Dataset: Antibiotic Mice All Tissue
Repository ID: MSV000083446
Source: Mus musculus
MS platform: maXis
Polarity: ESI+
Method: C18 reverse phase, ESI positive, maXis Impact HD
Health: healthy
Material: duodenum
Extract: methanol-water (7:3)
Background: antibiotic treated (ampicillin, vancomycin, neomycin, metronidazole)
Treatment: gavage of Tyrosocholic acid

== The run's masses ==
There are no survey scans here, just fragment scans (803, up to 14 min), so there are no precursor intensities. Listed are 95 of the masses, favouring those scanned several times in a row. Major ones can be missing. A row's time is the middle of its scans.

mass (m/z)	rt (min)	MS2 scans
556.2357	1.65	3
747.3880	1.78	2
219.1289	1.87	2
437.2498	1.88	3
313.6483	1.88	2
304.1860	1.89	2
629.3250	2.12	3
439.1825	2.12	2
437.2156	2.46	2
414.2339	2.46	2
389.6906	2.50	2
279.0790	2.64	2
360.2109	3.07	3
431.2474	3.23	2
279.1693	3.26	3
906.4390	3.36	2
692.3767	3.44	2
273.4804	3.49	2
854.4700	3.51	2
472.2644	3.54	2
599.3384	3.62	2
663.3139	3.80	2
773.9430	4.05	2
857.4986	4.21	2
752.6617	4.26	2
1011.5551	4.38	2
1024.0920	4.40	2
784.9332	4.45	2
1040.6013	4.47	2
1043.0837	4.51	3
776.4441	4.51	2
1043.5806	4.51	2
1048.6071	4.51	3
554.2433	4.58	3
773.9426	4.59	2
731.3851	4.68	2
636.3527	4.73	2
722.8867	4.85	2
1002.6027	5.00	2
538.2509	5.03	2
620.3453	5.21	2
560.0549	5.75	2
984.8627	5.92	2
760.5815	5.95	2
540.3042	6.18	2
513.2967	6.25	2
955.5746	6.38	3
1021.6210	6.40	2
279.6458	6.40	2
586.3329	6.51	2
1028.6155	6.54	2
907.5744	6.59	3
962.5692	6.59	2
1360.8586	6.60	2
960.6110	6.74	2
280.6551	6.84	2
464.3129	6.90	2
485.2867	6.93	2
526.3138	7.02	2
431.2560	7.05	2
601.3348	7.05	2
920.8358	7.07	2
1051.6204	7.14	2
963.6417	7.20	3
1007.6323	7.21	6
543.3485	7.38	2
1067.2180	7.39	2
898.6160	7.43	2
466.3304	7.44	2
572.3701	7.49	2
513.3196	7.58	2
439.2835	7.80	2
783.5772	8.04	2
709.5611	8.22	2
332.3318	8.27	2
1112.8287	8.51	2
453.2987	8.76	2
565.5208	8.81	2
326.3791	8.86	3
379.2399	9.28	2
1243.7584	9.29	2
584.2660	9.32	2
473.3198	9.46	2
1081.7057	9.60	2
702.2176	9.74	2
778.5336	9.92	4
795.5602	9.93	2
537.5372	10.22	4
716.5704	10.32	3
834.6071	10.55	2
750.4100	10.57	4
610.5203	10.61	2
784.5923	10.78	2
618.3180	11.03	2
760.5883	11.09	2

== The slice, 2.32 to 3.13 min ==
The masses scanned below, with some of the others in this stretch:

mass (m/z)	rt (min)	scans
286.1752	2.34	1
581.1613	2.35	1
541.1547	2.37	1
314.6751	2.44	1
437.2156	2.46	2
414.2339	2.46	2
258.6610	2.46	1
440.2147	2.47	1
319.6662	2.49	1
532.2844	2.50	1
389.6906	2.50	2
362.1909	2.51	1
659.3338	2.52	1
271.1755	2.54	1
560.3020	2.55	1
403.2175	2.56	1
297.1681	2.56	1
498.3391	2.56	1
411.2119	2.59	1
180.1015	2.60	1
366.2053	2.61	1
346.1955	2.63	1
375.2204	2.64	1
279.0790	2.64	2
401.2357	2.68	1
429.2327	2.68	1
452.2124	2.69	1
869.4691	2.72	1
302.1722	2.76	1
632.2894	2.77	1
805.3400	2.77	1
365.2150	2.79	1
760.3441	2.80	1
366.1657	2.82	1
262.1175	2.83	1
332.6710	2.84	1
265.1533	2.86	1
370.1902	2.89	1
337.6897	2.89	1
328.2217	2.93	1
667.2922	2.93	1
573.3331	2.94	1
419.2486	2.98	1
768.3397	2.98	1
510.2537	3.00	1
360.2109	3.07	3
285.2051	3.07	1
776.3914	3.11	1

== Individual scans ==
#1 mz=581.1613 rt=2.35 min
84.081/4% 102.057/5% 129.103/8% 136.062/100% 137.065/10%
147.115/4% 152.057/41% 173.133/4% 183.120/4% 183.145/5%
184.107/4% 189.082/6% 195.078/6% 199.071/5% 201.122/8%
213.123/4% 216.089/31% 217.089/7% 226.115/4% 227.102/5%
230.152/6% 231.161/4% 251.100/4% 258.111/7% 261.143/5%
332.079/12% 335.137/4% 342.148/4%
Best ion formula, uncertain: C20H26N10O9P+. Estimated probability 0.59. Likely class: Purine nucleotides.
Structure candidates for C20H25N10O9P [M+H]+, most likely first:
- Nc1nc2c(ncn2C2CC(O)C(COP(=O)(O)OC3CC(n4cnc5c(N)ncnc54)OC3CO)O2)c(=O)[nH]1 (0.23)
- Nc1nc2c(ncn2C2CC(OP(=O)(O)OCC3OC(n4cnc5c(N)ncnc54)CC3O)C(CO)O2)c(=O)[nH]1 (0.16)
- Nc1nc2c(ncn2C2OC(CO)CC2OP(=O)(O)OCC2CC(O)C(n3cnc4c(N)ncnc43)O2)c(=O)[nH]1 (0.05)
- Nc1nc2c(ncn2C2OC(CO)CC2OP(=O)(O)OCC2OC(n3cnc4c(N)ncnc43)CC2O)c(=O)[nH]1 (0.04)
- something else (0.52)

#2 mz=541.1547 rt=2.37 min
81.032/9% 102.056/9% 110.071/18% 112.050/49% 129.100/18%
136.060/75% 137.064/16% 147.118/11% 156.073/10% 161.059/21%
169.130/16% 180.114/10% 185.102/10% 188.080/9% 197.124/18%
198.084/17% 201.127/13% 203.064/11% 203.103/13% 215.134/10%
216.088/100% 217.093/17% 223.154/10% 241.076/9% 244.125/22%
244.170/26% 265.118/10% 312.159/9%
Best ion formula, uncertain: C19H26N8O9P+. Estimated probability 0.65.
Structure candidates for C19H25N8O9P [M+H]+, most likely first:
- dCpdA, N=c1ccn(C2CC(OP(=O)(O)OCC3OC(n4cnc5c(N)ncnc54)CC3O)C(CO)O2)c(O)n1 (0.39)
- dApdC, Nc1ccn(C2CC(O)C(COP(=O)(O)OC3CC(n4cnc5c(N)ncnc54)OC3CO)O2)c(=O)n1 (0.07)
- Nc1ccn(C2CC(O)C(COP(=O)(O)OCC3OC(n4cnc5c(N)ncnc54)CC3O)O2)c(=O)n1 (0.04)
- something else (0.50)

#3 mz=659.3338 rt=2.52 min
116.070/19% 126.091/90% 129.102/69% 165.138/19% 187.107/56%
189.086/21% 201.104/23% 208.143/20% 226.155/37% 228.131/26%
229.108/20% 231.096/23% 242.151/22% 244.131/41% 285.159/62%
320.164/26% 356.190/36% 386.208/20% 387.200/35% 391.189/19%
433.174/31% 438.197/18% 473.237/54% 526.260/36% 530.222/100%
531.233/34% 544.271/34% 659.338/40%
Best ion formula, uncertain: C27H47N8O11+. The call may need more than this one scan. Estimated probability 0.71.

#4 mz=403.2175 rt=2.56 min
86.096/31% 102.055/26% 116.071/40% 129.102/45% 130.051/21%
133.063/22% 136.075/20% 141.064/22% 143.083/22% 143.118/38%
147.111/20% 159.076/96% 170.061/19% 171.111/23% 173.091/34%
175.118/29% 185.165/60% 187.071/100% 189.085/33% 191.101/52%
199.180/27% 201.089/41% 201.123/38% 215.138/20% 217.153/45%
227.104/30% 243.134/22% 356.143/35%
Best ion formula, uncertain: C17H31N4O7+. The call may need more than this one scan. Estimated probability 0.63.

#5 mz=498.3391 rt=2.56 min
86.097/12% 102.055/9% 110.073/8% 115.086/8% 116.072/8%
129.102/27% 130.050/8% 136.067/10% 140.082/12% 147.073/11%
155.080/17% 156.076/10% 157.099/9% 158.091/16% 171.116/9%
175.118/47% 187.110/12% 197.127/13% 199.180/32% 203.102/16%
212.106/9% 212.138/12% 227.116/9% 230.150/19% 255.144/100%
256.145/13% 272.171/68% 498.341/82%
C23H44N7O5+; most likely C23H43N7O5 as [M+H]+. No structure assigned. Estimated probability 0.85. Likely class: Polypeptides.
Structure candidates for C23H43N7O5 [M+H]+, most likely first:
- CCC(C)C(N)C(=O)NC(C(=O)N1CCCC1C(=O)NC(CCCNC(=N)N)C(=O)O)C(C)CC (in silico) (0.05)
- CCC(C)C(NC(=O)C(N)CC(C)C)C(=O)N1CCCC1C(=O)NC(CCCNC(=N)N)C(=O)O (in silico) (0.03)
- CCC(C)C(N)C(=O)NC(CC(C)C)C(=O)N1CCCC1C(=O)NC(CCCNC(=N)N)C(=O)O (in silico) (0.03)
- something else (0.89)

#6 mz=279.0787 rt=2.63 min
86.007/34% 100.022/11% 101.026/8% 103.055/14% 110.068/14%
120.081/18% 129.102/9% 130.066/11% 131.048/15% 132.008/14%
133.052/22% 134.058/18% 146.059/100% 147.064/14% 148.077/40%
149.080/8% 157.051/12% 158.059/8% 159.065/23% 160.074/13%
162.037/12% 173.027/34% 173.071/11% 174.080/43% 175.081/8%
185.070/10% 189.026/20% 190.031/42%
Likely O=C(O)C1CSC(Cc2c[nH]c3ccc(O)cc23)N1 (C13H14N2O3S, [M+H]+). Estimated probability 0.73. Likely class: Carboxylic acids and derivatives.
Structure candidates for C13H14N2O3S [M+H]+, most likely first:
- O=C(O)C1CSC(Cc2c[nH]c3ccc(O)cc23)N1 (0.73)
- something else (0.27)

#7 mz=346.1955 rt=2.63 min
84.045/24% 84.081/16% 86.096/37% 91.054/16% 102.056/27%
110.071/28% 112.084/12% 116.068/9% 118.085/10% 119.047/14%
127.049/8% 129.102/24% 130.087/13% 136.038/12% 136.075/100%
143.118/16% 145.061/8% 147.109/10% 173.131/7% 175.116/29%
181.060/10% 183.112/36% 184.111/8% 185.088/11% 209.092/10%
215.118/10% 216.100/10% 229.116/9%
C15H28N3O6+; most likely C15H27N3O6 as [M+H]+. No structure assigned. A better scan would help confirm this. Estimated probability 0.76.
Structure candidates for C15H27N3O6 [M+H]+, most likely first:
- Glu-Val-Val, CC(C)C(NC(=O)C(NC(=O)C(N)CCC(=O)O)C(C)C)C(=O)O (0.26)
- something else (0.74)

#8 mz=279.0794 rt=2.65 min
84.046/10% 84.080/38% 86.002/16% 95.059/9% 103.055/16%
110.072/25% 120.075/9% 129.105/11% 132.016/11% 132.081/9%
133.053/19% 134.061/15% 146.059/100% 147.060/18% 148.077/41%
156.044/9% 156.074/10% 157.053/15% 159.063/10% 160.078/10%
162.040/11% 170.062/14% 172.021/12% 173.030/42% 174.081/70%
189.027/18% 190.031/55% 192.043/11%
Likely O=C(O)C1CSC(Cc2c[nH]c3ccc(O)cc23)N1 (C13H14N2O3S, [M+H]+). Estimated probability 0.71. Likely class: Carboxylic acids and derivatives.
Structure candidates for C13H14N2O3S [M+H]+, most likely first:
- O=C(O)C1CSC(Cc2c[nH]c3ccc(O)cc23)N1 (0.71)
- something else (0.29)

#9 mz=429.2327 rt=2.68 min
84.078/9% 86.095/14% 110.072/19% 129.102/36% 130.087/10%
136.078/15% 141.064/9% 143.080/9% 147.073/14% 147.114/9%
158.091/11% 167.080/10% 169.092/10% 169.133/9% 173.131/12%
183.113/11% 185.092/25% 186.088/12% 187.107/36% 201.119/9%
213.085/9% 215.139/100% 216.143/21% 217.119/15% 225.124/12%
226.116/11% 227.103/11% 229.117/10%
C19H33N4O7+; most likely C19H32N4O7 as [M+H]+. No structure assigned. A better scan would help confirm this. Estimated probability 0.86.
Structure candidates for C19H32N4O7 [M+H]+, most likely first:
- CC(C)C(N)C(=O)NC(CC(=O)O)C(=O)N1CCCC1C(=O)NC(C(=O)O)C(C)C (in silico) (0.11)
- something else (0.89)

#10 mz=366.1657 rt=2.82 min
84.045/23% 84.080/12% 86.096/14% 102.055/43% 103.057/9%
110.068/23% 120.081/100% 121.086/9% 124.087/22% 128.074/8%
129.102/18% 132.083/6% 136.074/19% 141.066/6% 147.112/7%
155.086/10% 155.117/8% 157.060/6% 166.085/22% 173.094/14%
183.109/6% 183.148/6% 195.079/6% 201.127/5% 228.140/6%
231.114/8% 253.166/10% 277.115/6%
[M+H]+ of C17H23N3O6; a weak lead is Glu-Ala-Phe, CC(NC(=O)C(N)CCC(=O)O)C(=O)NC(Cc1ccccc1)C(=O)O or something close to it. Estimated probability 0.51.
Structure candidates for C17H23N3O6 [M+H]+, most likely first:
- Ala-Glu-Phe, CC(N)C(=O)NC(CCC(=O)O)C(=O)NC(Cc1ccccc1)C(=O)O (0.10)
- Glu-Ala-Phe, CC(NC(=O)C(N)CCC(=O)O)C(=O)NC(Cc1ccccc1)C(=O)O (0.10)
- Glu-Phe-Ala, CC(NC(=O)C(Cc1ccccc1)NC(=O)C(N)CCC(=O)O)C(=O)O (0.04)
- something else (0.76)

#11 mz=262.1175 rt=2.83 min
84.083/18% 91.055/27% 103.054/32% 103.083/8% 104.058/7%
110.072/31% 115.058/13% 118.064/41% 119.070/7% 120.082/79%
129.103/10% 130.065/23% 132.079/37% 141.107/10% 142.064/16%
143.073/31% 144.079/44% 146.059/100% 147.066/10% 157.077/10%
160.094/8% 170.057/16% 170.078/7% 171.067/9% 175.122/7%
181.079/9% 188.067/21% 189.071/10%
[M+H]+ of C13H15N3O3; a weak lead is Glycyl-tryptophan, NCC(=O)NC(Cc1c[nH]c2ccccc12)C(=O)O or something close to it. Estimated probability 0.65. Likely class: Carboxylic acids and derivatives.

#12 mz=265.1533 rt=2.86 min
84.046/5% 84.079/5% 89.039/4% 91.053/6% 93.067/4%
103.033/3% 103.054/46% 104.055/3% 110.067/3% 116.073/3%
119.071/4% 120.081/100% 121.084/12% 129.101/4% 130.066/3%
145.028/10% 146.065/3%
[M+H]+ of C14H20N2O3; a weak lead is Phenylalanylvaline, CC(C)C(NC(=O)C(N)Cc1ccccc1)C(=O)O or something close to it. Estimated probability 0.63. Likely class: Carboxylic acids and derivatives.

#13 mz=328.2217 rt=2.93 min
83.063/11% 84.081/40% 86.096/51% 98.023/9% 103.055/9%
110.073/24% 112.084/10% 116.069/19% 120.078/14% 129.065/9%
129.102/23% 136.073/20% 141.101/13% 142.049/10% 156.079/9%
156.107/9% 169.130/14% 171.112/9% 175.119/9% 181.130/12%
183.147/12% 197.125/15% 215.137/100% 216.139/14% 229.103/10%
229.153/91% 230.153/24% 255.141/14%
C16H30N3O4+; most likely C16H29N3O4 as [M+H]+. No structure assigned. Estimated probability 0.92.
Structure candidates for C16H29N3O4 [M+H]+, most likely first:
- CCC(C)C(NC(=O)C1CCCN1C(=O)C(N)C(C)C)C(=O)O (0.24)
- Diprotin B, CC(C)CC(NC(=O)C1CCCN1C(=O)C(N)C(C)C)C(=O)O (0.17)
- Ile-Pro-Val, CCC(C)C(N)C(=O)N1CCCC1C(=O)NC(C(=O)O)C(C)C (0.07)
- something else (0.52)

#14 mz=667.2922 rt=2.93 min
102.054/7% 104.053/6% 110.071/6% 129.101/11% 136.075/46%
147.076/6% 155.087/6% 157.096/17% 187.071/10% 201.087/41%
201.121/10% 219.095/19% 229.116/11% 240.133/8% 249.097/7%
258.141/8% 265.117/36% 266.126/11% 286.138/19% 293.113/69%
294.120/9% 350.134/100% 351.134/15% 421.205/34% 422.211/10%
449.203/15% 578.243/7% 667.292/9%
C29H43N6O12+; most likely C29H42N6O12 as [M+H]+. No structure assigned. Estimated probability 0.87.
Structure candidates for C29H42N6O12 [M+H]+, most likely first:
- CC(NC(=O)C(CCC(=O)O)NC(=O)C(NC(=O)CNC(=O)C(CCC(=O)O)NC(=O)C(N)Cc1ccc(O)cc1)C(C)C)C(=O)O (in silico) (0.18)
- something else (0.82)

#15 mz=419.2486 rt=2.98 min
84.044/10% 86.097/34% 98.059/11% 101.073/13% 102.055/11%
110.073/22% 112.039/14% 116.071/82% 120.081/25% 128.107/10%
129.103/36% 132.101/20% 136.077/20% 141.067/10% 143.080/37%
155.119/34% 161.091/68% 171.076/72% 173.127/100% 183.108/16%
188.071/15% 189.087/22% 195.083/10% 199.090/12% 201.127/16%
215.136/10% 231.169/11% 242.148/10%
Best ion formula, uncertain: C18H35N4O7+. Estimated probability 0.58.
Structure candidates for C18H34N4O7 [M+H]+, most likely first:
- CC(C)CC(NC(=O)C(NC(=O)C(NC(=O)C(N)CO)C(C)O)C(C)C)C(=O)O (0.10)
- CCC(C)C(NC(=O)C(NC(=O)C(NC(=O)C(N)CO)C(C)O)C(C)C)C(=O)O (in silico) (0.04)
- something else (0.86)

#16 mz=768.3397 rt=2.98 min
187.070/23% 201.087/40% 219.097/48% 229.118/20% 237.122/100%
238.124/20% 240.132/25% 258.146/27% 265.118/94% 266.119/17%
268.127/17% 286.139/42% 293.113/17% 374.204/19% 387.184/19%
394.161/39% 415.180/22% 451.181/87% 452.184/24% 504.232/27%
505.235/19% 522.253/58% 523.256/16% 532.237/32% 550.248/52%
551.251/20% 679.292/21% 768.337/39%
C33H50N7O14+; most likely C33H49N7O14 as [M+H]+. No structure assigned. Estimated probability 0.80.
Structure candidates for C33H49N7O14 [M+H]+, most likely first:
- CC(NC(=O)C(CCC(=O)O)NC(=O)C(NC(=O)CNC(=O)C(CCC(=O)O)NC(=O)C(Cc1ccc(O)cc1)NC(=O)C(N)C(C)O)C(C)C)C(=O)O (in silico) (0.19)
- something else (0.81)

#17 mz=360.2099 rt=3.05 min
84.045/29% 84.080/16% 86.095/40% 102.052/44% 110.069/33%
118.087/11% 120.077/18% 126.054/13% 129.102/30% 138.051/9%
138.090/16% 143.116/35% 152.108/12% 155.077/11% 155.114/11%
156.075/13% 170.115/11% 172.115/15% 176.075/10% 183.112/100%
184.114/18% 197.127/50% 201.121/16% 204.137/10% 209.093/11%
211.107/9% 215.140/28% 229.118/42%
C16H30N3O6+; most likely C16H29N3O6 as [M+H]+. No structure assigned. Estimated probability 0.84.

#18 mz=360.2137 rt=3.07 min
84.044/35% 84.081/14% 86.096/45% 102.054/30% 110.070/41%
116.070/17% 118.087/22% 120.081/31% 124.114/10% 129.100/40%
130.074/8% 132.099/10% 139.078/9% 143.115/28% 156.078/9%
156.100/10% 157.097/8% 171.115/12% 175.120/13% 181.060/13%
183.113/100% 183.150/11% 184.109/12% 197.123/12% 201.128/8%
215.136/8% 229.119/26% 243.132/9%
C16H30N3O6+; most likely C16H29N3O6 as [M+H]+. No structure assigned. Estimated probability 0.82.

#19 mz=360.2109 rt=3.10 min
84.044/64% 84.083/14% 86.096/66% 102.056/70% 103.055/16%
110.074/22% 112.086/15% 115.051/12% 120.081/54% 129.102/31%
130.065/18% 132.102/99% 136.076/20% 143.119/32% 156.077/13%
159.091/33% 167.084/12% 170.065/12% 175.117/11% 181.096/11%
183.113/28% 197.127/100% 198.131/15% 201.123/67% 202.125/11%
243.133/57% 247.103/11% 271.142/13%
C16H30N3O6+; most likely C16H29N3O6 as [M+H]+. No structure assigned. Estimated probability 0.92.
Structure candidates for C16H29N3O6 [M+H]+, most likely first:
- Val-Glu-Leu, CC(C)CC(NC(=O)C(CCC(=O)O)NC(=O)C(N)C(C)C)C(=O)O (0.11)
- Glu-Leu-Val, CC(C)CC(NC(=O)C(N)CCC(=O)O)C(=O)NC(C(=O)O)C(C)C (0.06)
- Val-Glu-Ile, CCC(C)C(NC(=O)C(CCC(=O)O)NC(=O)C(N)C(C)C)C(=O)O (0.06)
- Glu-Val-Leu, CC(C)CC(NC(=O)C(NC(=O)C(N)CCC(=O)O)C(C)C)C(=O)O (0.04)
- Glu-Ile-Val, CCC(C)C(NC(=O)C(N)CCC(=O)O)C(=O)NC(C(=O)O)C(C)C (0.03)
- something else (0.70)

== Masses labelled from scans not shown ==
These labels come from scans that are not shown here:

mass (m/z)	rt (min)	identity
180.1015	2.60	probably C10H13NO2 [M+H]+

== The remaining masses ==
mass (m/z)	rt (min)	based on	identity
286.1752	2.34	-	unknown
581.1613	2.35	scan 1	tentatively C20H26N10O9P+
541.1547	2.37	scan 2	tentatively C19H26N8O9P+
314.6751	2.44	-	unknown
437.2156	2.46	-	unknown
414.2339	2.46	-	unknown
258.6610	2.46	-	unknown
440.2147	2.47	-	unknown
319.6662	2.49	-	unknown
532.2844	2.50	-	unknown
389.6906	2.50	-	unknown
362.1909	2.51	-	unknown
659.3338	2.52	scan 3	tentatively C27H47N8O11+
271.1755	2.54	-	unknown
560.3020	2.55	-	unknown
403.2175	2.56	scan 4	tentatively C17H31N4O7+
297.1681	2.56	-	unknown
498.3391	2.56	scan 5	probably C23H43N7O5 [M+H]+
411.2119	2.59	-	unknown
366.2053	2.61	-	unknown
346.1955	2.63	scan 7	probably C15H27N3O6 [M+H]+
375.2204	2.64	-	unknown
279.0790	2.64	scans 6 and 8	likely O=C(O)C1CSC(Cc2c[nH]c3ccc(O)cc23)N1, C13H14N2O3S [M+H]+
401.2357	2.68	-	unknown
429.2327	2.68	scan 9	probably C19H32N4O7 [M+H]+
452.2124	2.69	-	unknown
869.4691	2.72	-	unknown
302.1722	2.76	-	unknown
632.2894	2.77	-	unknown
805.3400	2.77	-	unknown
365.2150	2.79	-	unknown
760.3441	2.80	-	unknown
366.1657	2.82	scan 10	tentatively Glu-Ala-Phe or an isomer, C17H23N3O6 [M+H]+
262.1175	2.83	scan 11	tentatively Glycyl-tryptophan or an isomer, C13H15N3O3 [M+H]+
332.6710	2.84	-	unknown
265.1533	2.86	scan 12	tentatively Phenylalanylvaline or an isomer, C14H20N2O3 [M+H]+
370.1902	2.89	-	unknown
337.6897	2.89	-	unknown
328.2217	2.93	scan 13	probably C16H29N3O4 [M+H]+
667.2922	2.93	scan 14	probably C29H42N6O12 [M+H]+
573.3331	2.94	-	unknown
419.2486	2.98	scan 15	tentatively C18H35N4O7+
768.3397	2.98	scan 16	probably C33H49N7O14 [M+H]+
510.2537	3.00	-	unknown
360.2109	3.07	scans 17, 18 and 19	probably C16H29N3O6 [M+H]+
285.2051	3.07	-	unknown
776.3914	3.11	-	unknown